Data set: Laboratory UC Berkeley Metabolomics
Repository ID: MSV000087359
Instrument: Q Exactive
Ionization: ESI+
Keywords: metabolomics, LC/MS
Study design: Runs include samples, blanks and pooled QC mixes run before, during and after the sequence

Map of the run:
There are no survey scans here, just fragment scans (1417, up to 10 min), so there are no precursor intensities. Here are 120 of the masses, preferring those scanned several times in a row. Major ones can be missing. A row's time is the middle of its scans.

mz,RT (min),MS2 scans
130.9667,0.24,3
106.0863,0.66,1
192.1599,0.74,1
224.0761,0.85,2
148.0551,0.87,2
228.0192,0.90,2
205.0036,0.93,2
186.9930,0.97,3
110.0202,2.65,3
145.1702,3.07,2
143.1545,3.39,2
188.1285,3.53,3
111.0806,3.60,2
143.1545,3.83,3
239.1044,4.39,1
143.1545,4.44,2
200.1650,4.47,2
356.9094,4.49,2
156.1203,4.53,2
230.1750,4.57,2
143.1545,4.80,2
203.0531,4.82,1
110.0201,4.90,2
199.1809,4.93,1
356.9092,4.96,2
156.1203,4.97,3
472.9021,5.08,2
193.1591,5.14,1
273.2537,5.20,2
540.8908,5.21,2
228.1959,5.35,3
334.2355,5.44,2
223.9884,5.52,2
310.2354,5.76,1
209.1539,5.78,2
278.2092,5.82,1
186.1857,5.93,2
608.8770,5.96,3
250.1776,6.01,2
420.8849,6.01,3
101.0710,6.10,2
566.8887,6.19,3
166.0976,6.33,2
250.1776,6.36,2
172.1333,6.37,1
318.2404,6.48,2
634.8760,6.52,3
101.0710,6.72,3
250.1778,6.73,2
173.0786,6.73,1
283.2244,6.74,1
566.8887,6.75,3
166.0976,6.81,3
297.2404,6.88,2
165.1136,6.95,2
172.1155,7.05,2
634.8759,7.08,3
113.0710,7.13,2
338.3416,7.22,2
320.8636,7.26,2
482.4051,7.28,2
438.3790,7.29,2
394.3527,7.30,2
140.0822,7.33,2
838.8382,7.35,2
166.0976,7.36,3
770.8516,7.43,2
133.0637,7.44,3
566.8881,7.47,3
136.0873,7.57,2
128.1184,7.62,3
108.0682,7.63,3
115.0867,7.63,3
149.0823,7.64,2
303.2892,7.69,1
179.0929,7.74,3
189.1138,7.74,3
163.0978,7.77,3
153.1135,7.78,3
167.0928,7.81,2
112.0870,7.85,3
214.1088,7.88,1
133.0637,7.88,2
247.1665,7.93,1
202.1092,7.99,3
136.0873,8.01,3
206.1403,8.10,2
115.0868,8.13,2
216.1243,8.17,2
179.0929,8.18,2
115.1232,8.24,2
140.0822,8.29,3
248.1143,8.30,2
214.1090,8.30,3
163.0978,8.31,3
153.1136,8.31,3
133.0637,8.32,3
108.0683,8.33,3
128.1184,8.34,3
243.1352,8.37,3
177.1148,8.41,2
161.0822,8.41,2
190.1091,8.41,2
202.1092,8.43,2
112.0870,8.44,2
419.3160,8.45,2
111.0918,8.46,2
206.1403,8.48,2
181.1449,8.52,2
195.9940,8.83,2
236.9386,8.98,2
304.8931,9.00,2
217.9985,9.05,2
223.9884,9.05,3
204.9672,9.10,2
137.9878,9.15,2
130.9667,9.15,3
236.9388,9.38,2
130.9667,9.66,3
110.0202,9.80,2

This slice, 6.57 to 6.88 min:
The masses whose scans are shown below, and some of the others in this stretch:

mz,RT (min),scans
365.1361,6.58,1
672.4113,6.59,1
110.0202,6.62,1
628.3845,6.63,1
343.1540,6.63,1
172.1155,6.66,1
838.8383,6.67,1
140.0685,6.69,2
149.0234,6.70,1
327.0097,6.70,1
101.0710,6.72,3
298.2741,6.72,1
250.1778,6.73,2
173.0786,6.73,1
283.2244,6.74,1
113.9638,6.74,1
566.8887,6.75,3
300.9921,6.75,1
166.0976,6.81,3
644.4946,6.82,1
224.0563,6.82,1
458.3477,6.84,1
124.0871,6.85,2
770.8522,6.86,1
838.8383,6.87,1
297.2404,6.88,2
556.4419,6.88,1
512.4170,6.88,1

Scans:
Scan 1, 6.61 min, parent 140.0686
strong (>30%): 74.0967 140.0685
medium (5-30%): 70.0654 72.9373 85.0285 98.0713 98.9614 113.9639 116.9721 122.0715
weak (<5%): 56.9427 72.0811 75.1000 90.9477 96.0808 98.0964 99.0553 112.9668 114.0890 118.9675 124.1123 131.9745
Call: Fragments with one fitting formula: 98.0713 C4H8N3+, 70.0654 C4H8N+.

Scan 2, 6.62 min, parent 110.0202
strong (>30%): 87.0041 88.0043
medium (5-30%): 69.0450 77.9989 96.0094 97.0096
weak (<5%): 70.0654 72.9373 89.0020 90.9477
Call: Likely inorganic or metal-containing ion. Estimated probability 0.91.

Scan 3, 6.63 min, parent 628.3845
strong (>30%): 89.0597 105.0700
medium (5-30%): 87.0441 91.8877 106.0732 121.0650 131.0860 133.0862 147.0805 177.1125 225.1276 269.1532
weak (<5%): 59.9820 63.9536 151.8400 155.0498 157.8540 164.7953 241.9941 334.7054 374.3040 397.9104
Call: Tentative formulas, best first: C36H54NO8+, score 0.57. If C36H54NO8+: assigned product ions: 269.1532 C18H21O2+, 225.1276 C16H17O+, 147.0805 C10H11O+, 131.0860 C10H11+, 121.0650 C8H9O+, 105.0700 C8H9+, 87.0441 C4H7O2+.

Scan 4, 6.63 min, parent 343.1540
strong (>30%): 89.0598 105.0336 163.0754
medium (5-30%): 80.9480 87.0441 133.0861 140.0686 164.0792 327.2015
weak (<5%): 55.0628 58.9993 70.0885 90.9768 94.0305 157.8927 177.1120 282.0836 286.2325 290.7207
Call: [M+H]+ of C20H22O5; best candidate, uncertain: Di(propylene glycol) dibenzoate, CC(COCC(C)OC(=O)c1ccccc1)OC(=O)c1ccccc1. Estimated probability 0.57. Likely class: Benzene and substituted derivatives.
Peaks: 87.0441 C4H7O2+; 105.0336 C7H5O+; 163.0754 C10H11O2+
Structure candidates for C20H22O5 [M+H]+, most likely first: Di(propylene glycol) dibenzoate, CC(COCC(C)OC(=O)c1ccccc1)OC(=O)c1ccccc1 0.57; 2-(2-benzoyloxypropoxy)propyl benzoate, CC(COC(=O)c1ccccc1)OCC(C)OC(=O)c1ccccc1 0.11; 3-(3-benzoyloxypropoxy)propyl benzoate, O=C(OCCCOCCCOC(=O)c1ccccc1)c1ccccc1 0.10; 2-(1-benzoyloxypropan-2-yloxy)propyl benzoate, CC(COC(=O)c1ccccc1)OC(C)COC(=O)c1ccccc1 0.09; not listed 0.13

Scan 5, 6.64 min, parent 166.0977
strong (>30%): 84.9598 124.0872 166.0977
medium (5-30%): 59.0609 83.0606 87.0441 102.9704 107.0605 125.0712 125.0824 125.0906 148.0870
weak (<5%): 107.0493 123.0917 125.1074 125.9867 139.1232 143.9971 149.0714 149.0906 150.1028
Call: Likely formula C8H11N3O ([M+H]+, ion C8H12N3O+). Estimated probability 0.87.
Peaks: 59.0609 C2H7N2+; 83.0606 C4H7N2+; 107.0605 C6H7N2+; 124.0872 C6H10N3+; 125.0712 C6H9N2O+; 148.0870 C8H10N3+; 166.0977 C8H12N3O+ precursor
Structure candidates for C8H11N3O [M+H]+, most likely first: N-(2,4-diaminophenyl)acetamide, CC(=O)Nc1ccc(N)cc1N 0.08; CC(=O)Nc1cnc(C)nc1C (in silico) 0.05; N-(2,5-dimethylpyrimidin-4-yl)acetamide, CC(=O)Nc1nc(C)ncc1C (in silico) 0.03; not listed 0.84

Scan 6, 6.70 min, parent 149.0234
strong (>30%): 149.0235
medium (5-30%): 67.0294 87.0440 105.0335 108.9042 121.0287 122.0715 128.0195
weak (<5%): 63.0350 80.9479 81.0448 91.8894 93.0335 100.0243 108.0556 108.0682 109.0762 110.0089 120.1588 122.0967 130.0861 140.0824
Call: The ion is C8H5O3+.

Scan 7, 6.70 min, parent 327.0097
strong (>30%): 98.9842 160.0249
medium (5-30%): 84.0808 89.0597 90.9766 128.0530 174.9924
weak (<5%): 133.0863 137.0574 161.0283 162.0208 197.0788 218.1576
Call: Tentative composition C9H19Cl3O4P+. Estimated probability 0.89. Likely class: Organic phosphoric acids and derivatives. A better scan would help confirm this.
Structure candidates for C9H18Cl3O4P [M+H]+, most likely first: Tris(1-chloro-2-propyl)phosphate, CC(CCl)OP(=O)(OC(C)CCl)OC(C)CCl 0.22; bis(1-chloropropan-2-yl) 2-chloropropyl phosphate, CC(Cl)COP(=O)(OC(C)CCl)OC(C)CCl 0.04; Tris(2-chloropropyl) phosphate, CC(Cl)COP(=O)(OCC(C)Cl)OCC(C)Cl 0.03; not listed 0.71

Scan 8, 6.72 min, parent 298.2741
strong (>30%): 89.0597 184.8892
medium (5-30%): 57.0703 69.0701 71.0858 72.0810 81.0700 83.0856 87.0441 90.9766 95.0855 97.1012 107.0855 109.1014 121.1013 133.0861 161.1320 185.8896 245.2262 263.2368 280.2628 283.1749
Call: The ion is C18H36NO2+. Estimated probability 0.99.
Peaks: 57.0703 C4H9+; 69.0701 C5H9+; 71.0858 C5H11+; 81.0700 C6H9+; 83.0856 C6H11+; 87.0441 C4H7O2+; 95.0855 C7H11+; 97.1012 C7H13+; 107.0855 C8H11+; 109.1014 C8H13+; 121.1013 C9H13+; 161.1320 C12H17+; 245.2262 C18H29+; 263.2368 C18H31O+; 280.2628 C18H34NO+

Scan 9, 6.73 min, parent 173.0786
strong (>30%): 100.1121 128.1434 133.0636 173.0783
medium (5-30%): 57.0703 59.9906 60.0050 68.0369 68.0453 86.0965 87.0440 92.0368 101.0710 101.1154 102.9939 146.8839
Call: Tentative composition C6H14NaO4+. Another ion of the same compound would help confirm this. Much of the strong signal is not assigned to this ion.

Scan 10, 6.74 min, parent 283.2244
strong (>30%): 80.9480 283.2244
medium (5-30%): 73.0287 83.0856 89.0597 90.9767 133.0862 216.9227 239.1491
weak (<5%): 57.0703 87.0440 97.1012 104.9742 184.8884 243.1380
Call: Likely inorganic or metal-containing ion. A better scan would help confirm this. Estimated probability 0.78.

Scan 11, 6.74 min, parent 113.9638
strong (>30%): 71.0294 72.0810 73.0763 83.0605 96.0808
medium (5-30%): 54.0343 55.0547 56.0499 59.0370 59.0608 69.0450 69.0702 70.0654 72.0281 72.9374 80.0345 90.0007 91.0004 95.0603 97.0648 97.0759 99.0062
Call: Unknown.

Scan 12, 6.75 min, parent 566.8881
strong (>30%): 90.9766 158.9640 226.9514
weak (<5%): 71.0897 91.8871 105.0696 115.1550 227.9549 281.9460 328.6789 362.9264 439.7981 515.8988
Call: Likely salt cluster ion. Estimated probability 0.80.

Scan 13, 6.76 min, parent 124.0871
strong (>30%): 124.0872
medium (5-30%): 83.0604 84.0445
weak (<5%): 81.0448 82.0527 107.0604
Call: The ion is C6H10N3+.

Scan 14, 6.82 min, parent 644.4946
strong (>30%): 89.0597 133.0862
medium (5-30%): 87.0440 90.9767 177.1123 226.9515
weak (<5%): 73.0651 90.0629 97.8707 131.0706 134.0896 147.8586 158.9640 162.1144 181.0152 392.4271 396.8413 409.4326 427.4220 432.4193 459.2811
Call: Likely formula C32H66O11 ([M+NH4]+, ion C32H70NO11+). Estimated probability 0.87. Likely class: Organooxygen compounds.
Peaks: 87.0440 C4H7O2+; 89.0597 C4H9O2+; 133.0862 C6H13O3+; 177.1123 C8H17O4+
Structure candidates for C32H66O11 [M+NH4]+, most likely first: CCCCCCCCCCCCOCCOCCOCCOCCOCCOCCOCCOCCOCCOCCO 0.37; CC(C)CC(C)CC(CC(C)C)OCCOCCOCCOCCOCCOCCOCCOCCOCCOCCO 0.06; CCCCCCCCCCC(C)OCCOCCOCCOCCOCCOCCOCCOCCOCCOCCO (in silico) 0.04; not listed 0.53

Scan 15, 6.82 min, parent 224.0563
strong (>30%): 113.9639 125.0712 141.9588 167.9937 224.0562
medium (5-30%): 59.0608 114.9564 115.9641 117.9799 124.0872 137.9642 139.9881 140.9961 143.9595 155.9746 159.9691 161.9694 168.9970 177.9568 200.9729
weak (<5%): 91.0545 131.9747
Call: Likely iron adduct ion: FeC4H16N4O3+. Estimated probability 0.91.

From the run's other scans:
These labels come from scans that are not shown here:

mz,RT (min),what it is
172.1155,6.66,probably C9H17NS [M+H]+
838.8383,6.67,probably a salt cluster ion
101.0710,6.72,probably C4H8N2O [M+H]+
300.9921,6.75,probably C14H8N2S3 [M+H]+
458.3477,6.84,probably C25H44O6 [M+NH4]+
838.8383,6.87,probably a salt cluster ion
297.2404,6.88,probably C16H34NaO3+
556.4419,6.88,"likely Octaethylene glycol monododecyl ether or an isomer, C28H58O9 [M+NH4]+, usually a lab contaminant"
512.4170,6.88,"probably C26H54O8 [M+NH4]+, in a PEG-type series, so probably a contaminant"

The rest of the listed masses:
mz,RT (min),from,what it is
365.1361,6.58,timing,"probably [M+Na]+ of the molecule that gives 343.1540 (tentatively Di(propylene glycol) dibenzoate), usually a lab contaminant"
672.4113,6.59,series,"probably an ethoxylated polymer, one of a series 44.026 Da apart in neutral mass"
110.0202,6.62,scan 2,probably an inorganic or metal-containing ion
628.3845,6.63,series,"probably an ethoxylated polymer, one of a series 44.026 Da apart in neutral mass"
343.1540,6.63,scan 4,"tentatively Di(propylene glycol) dibenzoate, C20H22O5 [M+H]+, usually a lab contaminant"
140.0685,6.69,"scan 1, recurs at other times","unassigned (perhaps background, or a peak's tail)"
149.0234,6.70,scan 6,probably C8H5O3+
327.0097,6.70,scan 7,tentatively C9H19Cl3O4P+
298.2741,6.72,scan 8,C18H36NO2+
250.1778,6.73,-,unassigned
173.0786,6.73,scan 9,tentatively C6H14NaO4+ (the spectrum may be mixed)
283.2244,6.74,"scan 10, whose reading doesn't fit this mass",unassigned
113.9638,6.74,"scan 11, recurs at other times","unassigned (perhaps background, or a peak's tail)"
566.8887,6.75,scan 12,probably a salt cluster ion
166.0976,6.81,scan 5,probably C8H11N3O [M+H]+
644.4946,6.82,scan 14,probably C32H66O11 [M+NH4]+
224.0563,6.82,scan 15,probably an iron adduct ion
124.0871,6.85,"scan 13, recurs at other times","probably C6H10N3+ (perhaps background, or a peak's tail)"
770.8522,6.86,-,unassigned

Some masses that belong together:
- At 6.63 min, 2 masses probably come from one molecule, tentatively Di(propylene glycol) dibenzoate (C20H22O5), usually a lab contaminant: 343.1540 [M+H]+ and 365.1361 [M+Na]+.